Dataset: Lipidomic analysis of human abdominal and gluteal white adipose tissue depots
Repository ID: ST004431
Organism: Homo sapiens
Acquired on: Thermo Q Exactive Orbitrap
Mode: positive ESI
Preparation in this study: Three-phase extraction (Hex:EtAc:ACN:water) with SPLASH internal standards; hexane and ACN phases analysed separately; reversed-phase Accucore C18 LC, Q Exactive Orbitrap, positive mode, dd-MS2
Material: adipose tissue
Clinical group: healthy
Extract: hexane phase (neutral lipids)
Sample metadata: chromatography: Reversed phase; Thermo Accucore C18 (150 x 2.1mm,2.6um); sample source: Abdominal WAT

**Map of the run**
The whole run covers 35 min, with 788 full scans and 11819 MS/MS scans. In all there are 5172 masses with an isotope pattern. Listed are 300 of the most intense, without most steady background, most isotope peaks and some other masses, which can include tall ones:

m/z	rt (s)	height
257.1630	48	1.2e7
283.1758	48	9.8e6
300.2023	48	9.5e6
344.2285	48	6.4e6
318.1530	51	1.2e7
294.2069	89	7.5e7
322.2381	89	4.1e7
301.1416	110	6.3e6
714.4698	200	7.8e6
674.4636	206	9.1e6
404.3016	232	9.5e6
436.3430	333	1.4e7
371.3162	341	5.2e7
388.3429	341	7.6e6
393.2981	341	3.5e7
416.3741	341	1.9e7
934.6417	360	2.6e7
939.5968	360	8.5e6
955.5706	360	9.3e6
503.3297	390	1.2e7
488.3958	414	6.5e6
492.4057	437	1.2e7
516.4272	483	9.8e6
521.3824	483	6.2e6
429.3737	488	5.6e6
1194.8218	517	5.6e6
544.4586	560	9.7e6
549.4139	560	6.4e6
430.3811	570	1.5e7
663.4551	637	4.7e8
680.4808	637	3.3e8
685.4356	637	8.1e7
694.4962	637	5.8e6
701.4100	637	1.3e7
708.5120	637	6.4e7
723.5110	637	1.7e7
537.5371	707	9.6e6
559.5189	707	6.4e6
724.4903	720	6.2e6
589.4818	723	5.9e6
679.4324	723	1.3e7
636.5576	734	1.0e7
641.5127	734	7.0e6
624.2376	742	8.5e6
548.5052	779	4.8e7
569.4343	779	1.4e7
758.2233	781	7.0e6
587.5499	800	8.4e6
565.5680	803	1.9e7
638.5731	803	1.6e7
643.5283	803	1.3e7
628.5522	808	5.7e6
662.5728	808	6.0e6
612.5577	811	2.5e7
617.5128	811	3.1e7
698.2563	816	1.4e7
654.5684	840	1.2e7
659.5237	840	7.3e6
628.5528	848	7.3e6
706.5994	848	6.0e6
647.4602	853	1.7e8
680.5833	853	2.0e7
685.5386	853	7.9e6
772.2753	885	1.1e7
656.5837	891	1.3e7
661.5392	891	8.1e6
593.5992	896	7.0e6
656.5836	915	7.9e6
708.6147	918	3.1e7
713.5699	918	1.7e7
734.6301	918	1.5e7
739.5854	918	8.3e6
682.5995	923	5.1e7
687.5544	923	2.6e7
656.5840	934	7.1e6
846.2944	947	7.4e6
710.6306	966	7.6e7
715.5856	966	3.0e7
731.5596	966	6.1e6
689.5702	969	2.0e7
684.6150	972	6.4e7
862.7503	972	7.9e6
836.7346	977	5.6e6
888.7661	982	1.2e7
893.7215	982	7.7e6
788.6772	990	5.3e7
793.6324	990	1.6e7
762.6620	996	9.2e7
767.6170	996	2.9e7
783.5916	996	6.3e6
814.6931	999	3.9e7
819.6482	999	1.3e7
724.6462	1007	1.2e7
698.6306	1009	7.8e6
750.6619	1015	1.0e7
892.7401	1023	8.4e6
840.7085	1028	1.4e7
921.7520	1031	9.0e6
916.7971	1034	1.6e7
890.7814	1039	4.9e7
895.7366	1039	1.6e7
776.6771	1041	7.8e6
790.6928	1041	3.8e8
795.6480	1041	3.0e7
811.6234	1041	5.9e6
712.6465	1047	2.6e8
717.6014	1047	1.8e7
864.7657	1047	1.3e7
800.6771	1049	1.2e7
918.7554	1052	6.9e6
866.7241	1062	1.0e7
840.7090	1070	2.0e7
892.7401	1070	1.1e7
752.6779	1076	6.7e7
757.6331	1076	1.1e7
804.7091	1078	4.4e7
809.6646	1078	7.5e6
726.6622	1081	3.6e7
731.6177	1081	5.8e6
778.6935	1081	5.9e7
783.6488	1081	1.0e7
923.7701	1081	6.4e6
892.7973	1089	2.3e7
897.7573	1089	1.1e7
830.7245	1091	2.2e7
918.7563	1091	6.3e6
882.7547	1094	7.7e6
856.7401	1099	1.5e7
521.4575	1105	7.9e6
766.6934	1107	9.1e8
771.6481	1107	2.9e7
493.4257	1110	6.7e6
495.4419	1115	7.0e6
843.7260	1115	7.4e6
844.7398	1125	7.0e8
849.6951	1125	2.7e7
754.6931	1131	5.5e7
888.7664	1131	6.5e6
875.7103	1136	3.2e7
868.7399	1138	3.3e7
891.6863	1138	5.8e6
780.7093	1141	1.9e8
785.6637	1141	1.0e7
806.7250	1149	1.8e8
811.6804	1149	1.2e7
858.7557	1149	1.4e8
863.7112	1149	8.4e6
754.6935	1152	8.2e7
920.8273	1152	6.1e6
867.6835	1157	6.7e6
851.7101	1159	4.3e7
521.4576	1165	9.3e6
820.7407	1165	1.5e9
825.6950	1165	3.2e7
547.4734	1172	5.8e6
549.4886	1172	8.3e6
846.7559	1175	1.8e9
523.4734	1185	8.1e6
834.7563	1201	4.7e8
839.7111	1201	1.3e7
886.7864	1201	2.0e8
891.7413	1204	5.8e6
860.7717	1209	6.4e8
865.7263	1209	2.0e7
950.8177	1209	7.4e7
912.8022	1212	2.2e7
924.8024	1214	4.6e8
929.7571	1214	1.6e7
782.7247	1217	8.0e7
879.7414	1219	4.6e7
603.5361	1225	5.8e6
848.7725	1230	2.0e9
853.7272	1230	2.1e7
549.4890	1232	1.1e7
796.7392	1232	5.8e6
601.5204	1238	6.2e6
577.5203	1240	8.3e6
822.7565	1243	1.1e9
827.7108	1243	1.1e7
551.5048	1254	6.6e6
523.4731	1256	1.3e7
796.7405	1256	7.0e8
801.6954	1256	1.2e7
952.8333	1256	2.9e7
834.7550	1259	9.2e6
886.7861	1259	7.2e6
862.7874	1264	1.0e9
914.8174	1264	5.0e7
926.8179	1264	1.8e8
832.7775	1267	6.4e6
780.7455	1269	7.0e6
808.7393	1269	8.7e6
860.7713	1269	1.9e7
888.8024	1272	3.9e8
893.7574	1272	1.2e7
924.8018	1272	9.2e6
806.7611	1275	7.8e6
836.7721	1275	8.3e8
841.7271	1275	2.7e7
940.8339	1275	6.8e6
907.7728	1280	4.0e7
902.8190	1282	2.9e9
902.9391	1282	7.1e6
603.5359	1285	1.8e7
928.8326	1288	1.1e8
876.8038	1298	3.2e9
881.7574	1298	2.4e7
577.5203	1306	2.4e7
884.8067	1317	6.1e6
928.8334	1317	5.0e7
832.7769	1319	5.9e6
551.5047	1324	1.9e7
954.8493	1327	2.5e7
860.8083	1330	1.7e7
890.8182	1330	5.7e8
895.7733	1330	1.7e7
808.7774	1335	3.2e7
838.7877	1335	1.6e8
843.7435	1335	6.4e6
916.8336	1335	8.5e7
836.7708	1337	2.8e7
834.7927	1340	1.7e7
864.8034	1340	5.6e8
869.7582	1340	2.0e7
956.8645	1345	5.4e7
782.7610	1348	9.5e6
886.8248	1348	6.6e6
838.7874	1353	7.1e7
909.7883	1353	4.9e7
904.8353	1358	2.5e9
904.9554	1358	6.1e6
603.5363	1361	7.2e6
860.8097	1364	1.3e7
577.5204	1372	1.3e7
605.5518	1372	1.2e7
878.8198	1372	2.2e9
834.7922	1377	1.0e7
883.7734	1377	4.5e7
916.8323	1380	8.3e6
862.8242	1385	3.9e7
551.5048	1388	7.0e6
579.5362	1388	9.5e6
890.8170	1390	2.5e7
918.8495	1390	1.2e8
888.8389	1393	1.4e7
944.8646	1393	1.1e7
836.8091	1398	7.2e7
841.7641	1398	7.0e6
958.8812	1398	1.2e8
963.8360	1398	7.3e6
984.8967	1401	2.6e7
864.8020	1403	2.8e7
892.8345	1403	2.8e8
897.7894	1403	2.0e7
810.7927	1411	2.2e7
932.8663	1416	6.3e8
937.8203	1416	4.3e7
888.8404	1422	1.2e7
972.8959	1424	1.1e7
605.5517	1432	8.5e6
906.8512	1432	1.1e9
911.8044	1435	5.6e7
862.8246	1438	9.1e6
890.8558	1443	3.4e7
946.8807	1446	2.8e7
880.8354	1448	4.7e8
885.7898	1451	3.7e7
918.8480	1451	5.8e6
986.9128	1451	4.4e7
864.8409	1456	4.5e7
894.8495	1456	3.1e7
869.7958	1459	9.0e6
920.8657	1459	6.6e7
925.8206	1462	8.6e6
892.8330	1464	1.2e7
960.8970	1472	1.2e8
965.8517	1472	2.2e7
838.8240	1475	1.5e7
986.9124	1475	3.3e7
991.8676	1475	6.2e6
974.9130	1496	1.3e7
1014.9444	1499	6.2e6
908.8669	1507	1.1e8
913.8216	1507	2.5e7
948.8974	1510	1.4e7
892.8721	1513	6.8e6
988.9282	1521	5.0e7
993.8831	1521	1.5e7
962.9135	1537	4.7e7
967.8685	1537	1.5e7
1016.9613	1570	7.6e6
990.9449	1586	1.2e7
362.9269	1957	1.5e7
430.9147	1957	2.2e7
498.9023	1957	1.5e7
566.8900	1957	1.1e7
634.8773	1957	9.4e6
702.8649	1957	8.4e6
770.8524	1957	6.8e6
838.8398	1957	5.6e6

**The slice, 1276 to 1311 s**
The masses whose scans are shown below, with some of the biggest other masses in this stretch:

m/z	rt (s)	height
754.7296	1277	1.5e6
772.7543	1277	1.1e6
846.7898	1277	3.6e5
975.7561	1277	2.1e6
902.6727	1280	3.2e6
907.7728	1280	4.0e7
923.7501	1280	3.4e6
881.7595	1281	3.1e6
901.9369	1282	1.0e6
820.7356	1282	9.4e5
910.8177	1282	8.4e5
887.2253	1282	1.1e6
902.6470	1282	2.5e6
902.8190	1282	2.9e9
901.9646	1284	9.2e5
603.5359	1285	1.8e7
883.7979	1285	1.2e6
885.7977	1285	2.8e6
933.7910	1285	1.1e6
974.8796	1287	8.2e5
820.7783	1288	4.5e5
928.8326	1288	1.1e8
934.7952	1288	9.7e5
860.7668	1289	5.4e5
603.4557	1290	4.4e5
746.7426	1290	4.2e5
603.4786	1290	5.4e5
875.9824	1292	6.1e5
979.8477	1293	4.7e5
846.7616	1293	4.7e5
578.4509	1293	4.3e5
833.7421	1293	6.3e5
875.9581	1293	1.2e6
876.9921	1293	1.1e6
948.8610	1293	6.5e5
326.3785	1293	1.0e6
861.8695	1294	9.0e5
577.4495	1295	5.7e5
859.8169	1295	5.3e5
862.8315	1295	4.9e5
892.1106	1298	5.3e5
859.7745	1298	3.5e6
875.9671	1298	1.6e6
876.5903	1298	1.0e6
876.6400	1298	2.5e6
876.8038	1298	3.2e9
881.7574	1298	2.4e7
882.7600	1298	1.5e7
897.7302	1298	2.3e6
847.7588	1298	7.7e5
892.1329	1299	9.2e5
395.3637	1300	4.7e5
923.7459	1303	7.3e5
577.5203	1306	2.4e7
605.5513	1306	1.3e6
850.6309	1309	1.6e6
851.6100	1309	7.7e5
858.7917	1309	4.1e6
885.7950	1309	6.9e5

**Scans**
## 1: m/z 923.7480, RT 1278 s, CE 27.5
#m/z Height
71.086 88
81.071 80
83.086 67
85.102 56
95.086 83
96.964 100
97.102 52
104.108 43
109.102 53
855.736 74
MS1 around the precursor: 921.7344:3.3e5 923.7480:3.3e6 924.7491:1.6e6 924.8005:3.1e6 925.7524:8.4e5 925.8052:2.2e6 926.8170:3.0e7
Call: The ion is C57H104KO6+. Another ion of the same compound would help confirm this. Estimated probability 0.98.
Peak formulas, by exact mass: 71.086 C5H11+; 81.071 C6H9+; 83.086 C6H11+; 85.102 C6H13+; 95.086 C7H11+; 97.102 C7H13+; 109.102 C8H13+

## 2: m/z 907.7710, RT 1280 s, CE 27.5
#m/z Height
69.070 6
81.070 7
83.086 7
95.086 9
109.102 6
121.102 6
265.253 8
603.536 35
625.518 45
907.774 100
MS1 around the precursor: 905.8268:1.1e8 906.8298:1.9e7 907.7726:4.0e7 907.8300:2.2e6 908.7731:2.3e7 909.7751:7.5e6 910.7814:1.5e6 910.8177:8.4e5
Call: Appears at about the same time as scan 1, and the two masses fit one molecule, C57H104O6, as [M+K]+ there and [M+Na]+ here. C57H104O6, [M+Na]+: TG 54:3 or an isomer (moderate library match). Only the total of carbons and double bonds is known.
Peak formulas, by exact mass: 69.070 C5H9+; 81.070 C6H9+; 83.086 C6H11+; 95.086 C7H11+; 109.102 C8H13+; 265.253 C18H33O+; 625.518 C39H70NaO4+; 907.774 C57H104NaO6+ precursor

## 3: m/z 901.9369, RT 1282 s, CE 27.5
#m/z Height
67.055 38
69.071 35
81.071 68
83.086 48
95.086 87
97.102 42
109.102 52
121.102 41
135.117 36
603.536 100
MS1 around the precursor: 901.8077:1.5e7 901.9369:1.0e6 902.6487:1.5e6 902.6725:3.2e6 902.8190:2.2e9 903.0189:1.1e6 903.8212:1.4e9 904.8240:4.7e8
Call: Small ions: 109.102 C8H13+, 97.102 C7H13+, 95.086 C7H11+, 83.086 C6H11+, 81.071 C6H9+, 69.071 C5H9+, 67.055 C5H7+. The spectrum may be mixed.

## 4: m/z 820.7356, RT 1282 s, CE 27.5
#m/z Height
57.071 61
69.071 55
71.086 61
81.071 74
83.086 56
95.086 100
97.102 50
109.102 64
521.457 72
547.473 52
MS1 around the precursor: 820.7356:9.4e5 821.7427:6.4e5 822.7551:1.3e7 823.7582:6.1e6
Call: Small ions: 109.102 C8H13+, 97.102 C7H13+, 95.086 C7H11+, 83.086 C6H11+, 81.071 C6H9+, 71.086 C5H11+, 69.071 C5H9+, 57.071 C4H9+.

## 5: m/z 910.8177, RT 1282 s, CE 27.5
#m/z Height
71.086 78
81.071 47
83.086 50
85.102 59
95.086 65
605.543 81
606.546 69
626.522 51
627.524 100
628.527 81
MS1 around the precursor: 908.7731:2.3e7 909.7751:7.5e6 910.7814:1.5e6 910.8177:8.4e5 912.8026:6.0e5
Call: Small ions: 95.086 C7H11+, 85.102 C6H13+, 83.086 C6H11+, 81.071 C6H9+, 71.086 C5H11+. The spectrum may be mixed.

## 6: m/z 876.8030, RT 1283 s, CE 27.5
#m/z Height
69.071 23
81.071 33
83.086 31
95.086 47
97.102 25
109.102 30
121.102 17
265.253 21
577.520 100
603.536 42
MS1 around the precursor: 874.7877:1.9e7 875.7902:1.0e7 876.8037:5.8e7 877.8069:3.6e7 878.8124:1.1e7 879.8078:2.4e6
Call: Level 3: TG 52:2 | C55H102O6 | [M+NH4]+.
Peak formulas, by exact mass: 69.071 C5H9+; 81.071 C6H9+; 83.086 C6H11+; 95.086 C7H11+; 97.102 C7H13+; 109.102 C8H13+; 265.253 C18H33O+; 577.520 C37H69O4+; 603.536 C39H71O4+

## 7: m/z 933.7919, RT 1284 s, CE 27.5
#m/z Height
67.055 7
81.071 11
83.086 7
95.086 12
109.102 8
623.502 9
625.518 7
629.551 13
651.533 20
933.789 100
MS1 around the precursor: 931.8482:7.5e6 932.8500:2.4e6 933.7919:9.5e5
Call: Tentative composition C59H106NaO6+.
Peak formulas, by exact mass: 67.055 C5H7+; 81.071 C6H9+; 83.086 C6H11+; 95.086 C7H11+; 109.102 C8H13+; 623.502 C39H68NaO4+; 625.518 C39H70NaO4+; 651.533 C41H72NaO4+; 933.789 C59H106NaO6+ precursor

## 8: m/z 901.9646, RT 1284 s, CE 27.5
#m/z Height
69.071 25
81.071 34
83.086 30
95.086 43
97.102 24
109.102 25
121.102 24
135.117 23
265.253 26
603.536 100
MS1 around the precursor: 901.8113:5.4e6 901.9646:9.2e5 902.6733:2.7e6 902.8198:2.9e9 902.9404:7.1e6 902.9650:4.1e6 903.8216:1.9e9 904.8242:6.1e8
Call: Small ions: 109.102 C8H13+, 97.102 C7H13+, 95.086 C7H11+, 83.086 C6H11+, 81.071 C6H9+, 69.071 C5H9+. The spectrum may be mixed.

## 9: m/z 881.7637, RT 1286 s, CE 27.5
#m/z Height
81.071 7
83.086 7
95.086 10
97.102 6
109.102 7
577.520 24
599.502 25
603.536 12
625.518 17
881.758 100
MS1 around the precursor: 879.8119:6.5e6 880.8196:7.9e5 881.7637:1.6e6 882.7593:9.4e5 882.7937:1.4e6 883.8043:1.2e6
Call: Small ions: 109.102 C8H13+, 97.102 C7H13+, 95.086 C7H11+, 83.086 C6H11+, 81.071 C6H9+.

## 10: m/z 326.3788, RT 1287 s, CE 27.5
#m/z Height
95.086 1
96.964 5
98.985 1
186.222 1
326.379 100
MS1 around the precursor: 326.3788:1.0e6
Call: Tentative composition C22H48N+. This scan alone may not settle the call.

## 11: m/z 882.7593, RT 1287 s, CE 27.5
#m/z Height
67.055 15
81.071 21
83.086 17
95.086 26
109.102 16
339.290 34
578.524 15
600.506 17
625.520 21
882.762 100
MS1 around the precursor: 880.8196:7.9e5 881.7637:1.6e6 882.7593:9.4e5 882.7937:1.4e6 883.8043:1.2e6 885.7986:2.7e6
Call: Tentative composition C55H102NaO6+. The spectrum may be mixed.

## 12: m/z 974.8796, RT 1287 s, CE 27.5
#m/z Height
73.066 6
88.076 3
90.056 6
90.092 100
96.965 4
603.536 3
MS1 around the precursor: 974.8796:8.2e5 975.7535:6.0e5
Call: Small ions: 90.092 C4H12NO+, 90.056 C3H8NO2+, 73.066 C4H9O+.

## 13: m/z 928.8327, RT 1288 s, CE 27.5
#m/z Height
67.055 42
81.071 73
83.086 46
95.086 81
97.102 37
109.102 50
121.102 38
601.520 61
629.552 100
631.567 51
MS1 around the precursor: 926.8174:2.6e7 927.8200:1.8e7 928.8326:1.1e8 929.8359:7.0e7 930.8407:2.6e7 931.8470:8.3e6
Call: [M+NH4]+ of TG 56:4, C59H106O6 (rule-based lipid annotation). Only the total of carbons and double bonds is known.
Peak formulas, by exact mass: 67.055 C5H7+; 81.071 C6H9+; 83.086 C6H11+; 95.086 C7H11+; 97.102 C7H13+; 109.102 C8H13+; 601.520 C39H69O4+; 629.552 C41H73O4+; 631.567 C41H75O4+

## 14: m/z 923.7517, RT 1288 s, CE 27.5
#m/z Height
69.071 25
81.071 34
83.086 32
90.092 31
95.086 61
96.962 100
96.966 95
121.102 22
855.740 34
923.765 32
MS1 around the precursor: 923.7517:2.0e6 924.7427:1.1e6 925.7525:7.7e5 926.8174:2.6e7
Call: Appears at about the same time as scan 2, and together they fit one molecule, C57H104O6, as [M+Na]+ there and [M+K]+ here. The ion is then C57H104KO6+.

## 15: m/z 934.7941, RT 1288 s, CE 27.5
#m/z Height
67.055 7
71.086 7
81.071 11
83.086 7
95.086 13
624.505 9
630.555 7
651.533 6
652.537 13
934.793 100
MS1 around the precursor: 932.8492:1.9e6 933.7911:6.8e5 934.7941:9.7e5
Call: Small ions: 95.086 C7H11+, 83.086 C6H11+, 81.071 C6H9+, 71.086 C5H11+, 67.055 C5H7+.

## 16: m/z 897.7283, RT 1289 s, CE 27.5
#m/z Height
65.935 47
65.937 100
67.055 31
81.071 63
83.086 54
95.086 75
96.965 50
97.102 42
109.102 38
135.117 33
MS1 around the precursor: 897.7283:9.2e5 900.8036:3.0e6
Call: Comes out with scan 6, and the two masses fit one molecule, C55H102O6, as [M+NH4]+ there and [M+K]+ here. So this ion is probably C55H102KO6+.
Peak formulas, by exact mass: 67.055 C5H7+; 81.071 C6H9+; 83.086 C6H11+; 95.086 C7H11+; 97.102 C7H13+; 109.102 C8H13+

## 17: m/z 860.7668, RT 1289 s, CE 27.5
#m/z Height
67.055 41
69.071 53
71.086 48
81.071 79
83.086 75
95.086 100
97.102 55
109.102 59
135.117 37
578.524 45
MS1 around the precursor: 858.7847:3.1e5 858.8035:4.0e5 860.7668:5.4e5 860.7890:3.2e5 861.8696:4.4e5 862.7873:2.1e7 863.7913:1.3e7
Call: Small ions: 109.102 C8H13+, 97.102 C7H13+, 95.086 C7H11+, 83.086 C6H11+, 81.071 C6H9+, 71.086 C5H11+, 69.071 C5H9+, 67.055 C5H7+.

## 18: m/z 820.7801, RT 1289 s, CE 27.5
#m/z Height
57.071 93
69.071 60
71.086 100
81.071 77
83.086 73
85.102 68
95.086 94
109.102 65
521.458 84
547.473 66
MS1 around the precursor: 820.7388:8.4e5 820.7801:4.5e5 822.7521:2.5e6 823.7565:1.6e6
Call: Tentative composition C52H102NO5+. The spectrum may be mixed.
Peak formulas, by exact mass: 57.071 C4H9+; 69.071 C5H9+; 71.086 C5H11+; 81.071 C6H9+; 83.086 C6H11+; 85.102 C6H13+; 95.086 C7H11+; 109.102 C8H13+; 521.458 C33H61O4+

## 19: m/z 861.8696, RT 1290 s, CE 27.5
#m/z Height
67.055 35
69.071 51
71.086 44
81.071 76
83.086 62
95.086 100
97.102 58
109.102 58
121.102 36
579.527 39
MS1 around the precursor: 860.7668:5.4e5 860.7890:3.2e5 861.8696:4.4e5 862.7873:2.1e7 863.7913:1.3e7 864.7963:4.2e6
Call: Small ions: 109.102 C8H13+, 97.102 C7H13+, 95.086 C7H11+, 83.086 C6H11+, 81.071 C6H9+, 71.086 C5H11+, 69.071 C5H9+, 67.055 C5H7+.

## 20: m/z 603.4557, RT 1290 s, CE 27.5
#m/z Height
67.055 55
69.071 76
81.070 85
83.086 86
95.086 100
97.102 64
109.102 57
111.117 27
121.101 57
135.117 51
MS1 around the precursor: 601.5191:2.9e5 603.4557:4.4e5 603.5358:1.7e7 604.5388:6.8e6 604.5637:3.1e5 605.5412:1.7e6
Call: Candidate ion formulas, none certain: C44H59O+ 0.16. Small ions: 111.117 C8H15+, 109.102 C8H13+, 97.102 C7H13+, 95.086 C7H11+, 83.086 C6H11+, 81.070 C6H9+, 69.071 C5H9+, 67.055 C5H7+. The spectrum may be mixed.

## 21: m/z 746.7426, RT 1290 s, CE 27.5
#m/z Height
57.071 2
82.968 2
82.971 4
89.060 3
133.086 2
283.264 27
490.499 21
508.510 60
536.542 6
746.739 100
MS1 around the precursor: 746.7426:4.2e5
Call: Candidate ion formulas, none certain: C49H96NO3+ 0.50. Small ions: 89.060 C4H9O2+.

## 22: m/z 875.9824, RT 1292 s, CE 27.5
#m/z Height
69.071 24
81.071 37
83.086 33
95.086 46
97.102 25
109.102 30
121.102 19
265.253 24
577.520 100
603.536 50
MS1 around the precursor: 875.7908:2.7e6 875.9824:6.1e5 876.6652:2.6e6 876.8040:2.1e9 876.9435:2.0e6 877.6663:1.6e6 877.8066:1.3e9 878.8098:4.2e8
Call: Small ions: 109.102 C8H13+, 97.102 C7H13+, 95.086 C7H11+, 83.086 C6H11+, 81.071 C6H9+, 69.071 C5H9+. The spectrum may be mixed.

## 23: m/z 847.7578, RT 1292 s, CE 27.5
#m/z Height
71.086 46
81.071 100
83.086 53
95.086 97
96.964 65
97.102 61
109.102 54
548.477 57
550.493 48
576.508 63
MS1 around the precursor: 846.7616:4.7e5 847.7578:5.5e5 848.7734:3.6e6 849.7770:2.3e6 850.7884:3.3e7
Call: Tentative composition C53H100NO6+.

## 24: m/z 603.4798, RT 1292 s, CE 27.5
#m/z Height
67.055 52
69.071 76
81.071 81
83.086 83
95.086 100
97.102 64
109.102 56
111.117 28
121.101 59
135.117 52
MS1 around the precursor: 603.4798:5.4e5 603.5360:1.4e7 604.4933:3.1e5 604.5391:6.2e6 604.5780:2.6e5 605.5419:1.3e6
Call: Candidate ion formulas, none certain: C41H63O3+ 0.32. Small ions: 111.117 C8H15+, 109.102 C8H13+, 97.102 C7H13+, 95.086 C7H11+, 83.086 C6H11+, 81.071 C6H9+, 69.071 C5H9+, 67.055 C5H7+. The spectrum may be mixed.

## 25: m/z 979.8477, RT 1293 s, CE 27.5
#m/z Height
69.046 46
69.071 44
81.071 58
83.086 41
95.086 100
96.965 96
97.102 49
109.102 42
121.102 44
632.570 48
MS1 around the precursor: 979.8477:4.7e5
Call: Small ions: 109.102 C8H13+, 97.102 C7H13+, 95.086 C7H11+, 83.086 C6H11+, 81.071 C6H9+, 69.071 C5H9+, 69.046 C3H5N2+.

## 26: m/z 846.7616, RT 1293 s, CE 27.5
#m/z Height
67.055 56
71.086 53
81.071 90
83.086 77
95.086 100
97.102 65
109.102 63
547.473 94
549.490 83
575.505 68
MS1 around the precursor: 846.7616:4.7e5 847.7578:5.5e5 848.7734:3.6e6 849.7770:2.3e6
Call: Small ions: 109.102 C8H13+, 97.102 C7H13+, 95.086 C7H11+, 83.086 C6H11+, 81.071 C6H9+, 71.086 C5H11+, 67.055 C5H7+.

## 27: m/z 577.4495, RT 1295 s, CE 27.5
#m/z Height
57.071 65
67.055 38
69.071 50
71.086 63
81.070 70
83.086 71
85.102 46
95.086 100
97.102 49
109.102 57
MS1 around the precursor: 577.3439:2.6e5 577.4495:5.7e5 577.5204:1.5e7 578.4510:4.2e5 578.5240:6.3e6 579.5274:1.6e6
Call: Candidate ion formulas, none certain: C35H61O6+ 0.38. Small ions: 109.102 C8H13+, 97.102 C7H13+, 95.086 C7H11+, 85.102 C6H13+, 83.086 C6H11+, 81.070 C6H9+, 71.086 C5H11+, 69.071 C5H9+, 67.055 C5H7+, 57.071 C4H9+. The spectrum may be mixed.

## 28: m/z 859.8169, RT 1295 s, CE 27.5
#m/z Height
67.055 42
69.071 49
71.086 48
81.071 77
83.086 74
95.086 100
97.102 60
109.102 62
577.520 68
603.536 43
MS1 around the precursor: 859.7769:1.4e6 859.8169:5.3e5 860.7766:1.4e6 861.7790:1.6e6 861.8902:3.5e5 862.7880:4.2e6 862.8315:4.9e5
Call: Small ions: 109.102 C8H13+, 97.102 C7H13+, 95.086 C7H11+, 83.086 C6H11+, 81.071 C6H9+, 71.086 C5H11+, 69.071 C5H9+, 67.055 C5H7+. The spectrum may be mixed.

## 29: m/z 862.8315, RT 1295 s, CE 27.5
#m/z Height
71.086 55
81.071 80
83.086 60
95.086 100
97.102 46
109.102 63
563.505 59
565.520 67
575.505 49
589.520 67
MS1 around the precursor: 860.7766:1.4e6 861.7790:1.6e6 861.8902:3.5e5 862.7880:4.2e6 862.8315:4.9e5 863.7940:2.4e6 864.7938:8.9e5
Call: Small ions: 109.102 C8H13+, 97.102 C7H13+, 95.086 C7H11+, 83.086 C6H11+, 81.071 C6H9+, 71.086 C5H11+. The spectrum may be mixed.

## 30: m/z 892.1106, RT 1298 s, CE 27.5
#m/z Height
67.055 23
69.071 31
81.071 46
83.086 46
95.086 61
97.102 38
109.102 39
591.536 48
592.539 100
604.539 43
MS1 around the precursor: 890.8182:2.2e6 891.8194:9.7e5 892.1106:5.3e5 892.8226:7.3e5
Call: Small ions: 109.102 C8H13+, 97.102 C7H13+, 95.086 C7H11+, 83.086 C6H11+, 81.071 C6H9+, 69.071 C5H9+, 67.055 C5H7+. The spectrum may be mixed.

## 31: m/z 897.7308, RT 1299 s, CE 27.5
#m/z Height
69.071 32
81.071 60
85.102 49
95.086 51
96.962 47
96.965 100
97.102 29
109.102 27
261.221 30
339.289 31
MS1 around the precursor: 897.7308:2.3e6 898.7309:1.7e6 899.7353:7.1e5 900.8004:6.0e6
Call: This mass peaks at the same time as that of scan 6, and the two masses fit one molecule, C55H102O6, as [M+NH4]+ there and [M+K]+ here. The ion is then C55H102KO6+.

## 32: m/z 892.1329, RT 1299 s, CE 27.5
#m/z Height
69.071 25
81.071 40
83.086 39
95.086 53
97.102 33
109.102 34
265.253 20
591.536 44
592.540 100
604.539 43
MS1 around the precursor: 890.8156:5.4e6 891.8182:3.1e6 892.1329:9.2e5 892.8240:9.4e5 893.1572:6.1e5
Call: Small ions: 109.102 C8H13+, 97.102 C7H13+, 95.086 C7H11+, 83.086 C6H11+, 81.071 C6H9+, 69.071 C5H9+. The spectrum may be mixed.

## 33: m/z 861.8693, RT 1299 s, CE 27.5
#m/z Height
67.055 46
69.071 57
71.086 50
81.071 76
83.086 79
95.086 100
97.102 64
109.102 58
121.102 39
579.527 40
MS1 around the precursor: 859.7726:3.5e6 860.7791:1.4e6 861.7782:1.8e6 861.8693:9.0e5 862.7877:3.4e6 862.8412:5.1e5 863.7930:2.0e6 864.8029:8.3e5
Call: Small ions: 109.102 C8H13+, 97.102 C7H13+, 95.086 C7H11+, 83.086 C6H11+, 81.071 C6H9+, 71.086 C5H11+, 69.071 C5H9+, 67.055 C5H7+. The spectrum may be mixed.

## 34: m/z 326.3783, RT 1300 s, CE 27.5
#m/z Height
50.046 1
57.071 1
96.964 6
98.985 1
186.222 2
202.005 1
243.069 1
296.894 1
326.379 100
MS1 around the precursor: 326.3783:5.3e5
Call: The ion is C22H48N+. This scan alone may not settle the call.

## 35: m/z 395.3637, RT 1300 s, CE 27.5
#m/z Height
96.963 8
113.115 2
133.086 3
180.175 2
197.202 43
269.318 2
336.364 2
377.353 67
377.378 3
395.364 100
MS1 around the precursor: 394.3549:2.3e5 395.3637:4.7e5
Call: Tentative composition C24H47N2O2+. Estimated probability 0.78.
Peak formulas, by exact mass: 197.202 C12H25N2+; 377.353 C24H45N2O+; 395.364 C24H47N2O2+ precursor
Candidates for C24H46N2O2 [M+H]+, with the chance of each: 1,14-diazacyclohexacosane-2,15-dione, O=C1CCCCCCCCCCCNC(=O)CCCCCCCCCCCN1: 35%; none of these: 65%

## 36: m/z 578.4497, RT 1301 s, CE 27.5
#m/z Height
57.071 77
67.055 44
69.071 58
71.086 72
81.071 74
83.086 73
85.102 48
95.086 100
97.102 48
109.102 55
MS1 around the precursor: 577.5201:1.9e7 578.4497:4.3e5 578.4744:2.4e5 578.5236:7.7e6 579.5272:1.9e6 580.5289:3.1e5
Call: Tentative composition C33H62NaO6+. The spectrum may be mixed.

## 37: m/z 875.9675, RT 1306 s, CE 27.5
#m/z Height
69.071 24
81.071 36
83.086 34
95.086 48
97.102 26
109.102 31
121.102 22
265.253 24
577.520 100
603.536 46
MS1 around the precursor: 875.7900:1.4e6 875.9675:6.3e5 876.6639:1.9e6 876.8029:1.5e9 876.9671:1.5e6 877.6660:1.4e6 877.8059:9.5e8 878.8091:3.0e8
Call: Small ions: 109.102 C8H13+, 97.102 C7H13+, 95.086 C7H11+, 83.086 C6H11+, 81.071 C6H9+, 69.071 C5H9+. The spectrum may be mixed.

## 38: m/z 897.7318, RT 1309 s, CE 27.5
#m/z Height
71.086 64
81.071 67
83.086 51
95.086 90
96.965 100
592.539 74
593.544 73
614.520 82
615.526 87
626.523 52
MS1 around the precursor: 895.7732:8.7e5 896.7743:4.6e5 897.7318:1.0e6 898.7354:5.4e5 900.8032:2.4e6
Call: This mass peaks at the same time as that of scan 6, and together they fit one molecule, C55H102O6, as [M+NH4]+ there and [M+K]+ here. That would make the ion C55H102KO6+.
Peak formulas, by exact mass: 71.086 C5H11+; 81.071 C6H9+; 83.086 C6H11+; 95.086 C7H11+; 592.539 C40H73K+•; 593.544 C40H74K+

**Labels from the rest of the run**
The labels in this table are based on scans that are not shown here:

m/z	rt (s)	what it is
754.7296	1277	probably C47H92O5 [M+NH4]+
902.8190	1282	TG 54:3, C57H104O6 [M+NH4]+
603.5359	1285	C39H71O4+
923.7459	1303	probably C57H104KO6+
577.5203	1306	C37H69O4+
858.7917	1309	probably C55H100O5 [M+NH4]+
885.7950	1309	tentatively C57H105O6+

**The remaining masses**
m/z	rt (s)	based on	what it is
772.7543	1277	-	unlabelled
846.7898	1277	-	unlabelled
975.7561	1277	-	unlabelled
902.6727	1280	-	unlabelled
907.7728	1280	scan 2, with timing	probably [M+Na]+ of the molecule that gives 902.8190 (TG 54:3)
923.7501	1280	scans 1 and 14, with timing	probably [M+K]+ of the molecule that gives 902.8190 (TG 54:3)
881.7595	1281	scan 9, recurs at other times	unlabelled (perhaps background, or a peak's tail)
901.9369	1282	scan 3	unlabelled
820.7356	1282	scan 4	unlabelled
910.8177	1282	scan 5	unlabelled
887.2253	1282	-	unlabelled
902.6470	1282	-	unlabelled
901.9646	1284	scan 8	unlabelled
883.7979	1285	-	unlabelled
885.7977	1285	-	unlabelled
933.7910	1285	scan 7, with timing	probably [M+Na]+ of the molecule that gives 928.8326 (TG 56:4)
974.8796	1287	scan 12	unlabelled
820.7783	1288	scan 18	tentatively C52H102NO5+ (the spectrum may be mixed)
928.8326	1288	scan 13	TG 56:4, C59H106O6 [M+NH4]+
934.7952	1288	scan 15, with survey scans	probably an isotope peak of 933.7910
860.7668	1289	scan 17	unlabelled
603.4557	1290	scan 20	unlabelled
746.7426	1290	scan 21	unlabelled
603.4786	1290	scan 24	unlabelled
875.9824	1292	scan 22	unlabelled
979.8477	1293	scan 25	unlabelled
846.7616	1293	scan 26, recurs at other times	unlabelled (perhaps background, or a peak's tail)
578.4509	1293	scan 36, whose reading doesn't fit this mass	unlabelled
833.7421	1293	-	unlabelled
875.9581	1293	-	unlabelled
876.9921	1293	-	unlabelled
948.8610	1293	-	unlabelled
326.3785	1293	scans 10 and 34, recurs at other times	tentatively C22H48N+ (perhaps background, or a peak's tail)
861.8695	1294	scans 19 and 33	unlabelled
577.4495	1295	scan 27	unlabelled
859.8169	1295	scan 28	unlabelled
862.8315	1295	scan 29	unlabelled
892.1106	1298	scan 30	unlabelled
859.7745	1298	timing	probably [M+H]+ of the molecule that gives 876.8038 (TG 52:2)
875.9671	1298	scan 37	unlabelled
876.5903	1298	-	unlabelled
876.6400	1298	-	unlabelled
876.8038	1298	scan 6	TG 52:2, C55H102O6 [M+NH4]+
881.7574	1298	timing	probably [M+Na]+ of the molecule that gives 876.8038 (TG 52:2)
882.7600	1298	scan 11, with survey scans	probably an isotope peak of 881.7574
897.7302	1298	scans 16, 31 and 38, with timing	probably [M+K]+ of the molecule that gives 876.8038 (TG 52:2)
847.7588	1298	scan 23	perhaps an isotope peak of C53H100NO6+
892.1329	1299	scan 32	unlabelled
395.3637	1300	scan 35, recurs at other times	tentatively C24H47N2O2+ (perhaps background, or a peak's tail)
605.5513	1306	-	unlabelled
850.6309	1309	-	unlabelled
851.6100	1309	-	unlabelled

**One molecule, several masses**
- At 1282 s, 3 masses probably come from one molecule, TG 54:3 (C57H104O6): 902.8190 [M+NH4]+, 907.7728 [M+Na]+ and 923.7501 [M+K]+.
- At 1288 s, 2 masses probably come from one molecule, TG 56:4 (C59H106O6): 928.8326 [M+NH4]+ and 933.7910 [M+Na]+.
- At 1298 s, 4 masses probably come from one molecule, TG 52:2 (C55H102O6): 876.8038 [M+NH4]+, 859.7745 [M+H]+, 881.7574 [M+Na]+ and 897.7302 [M+K]+.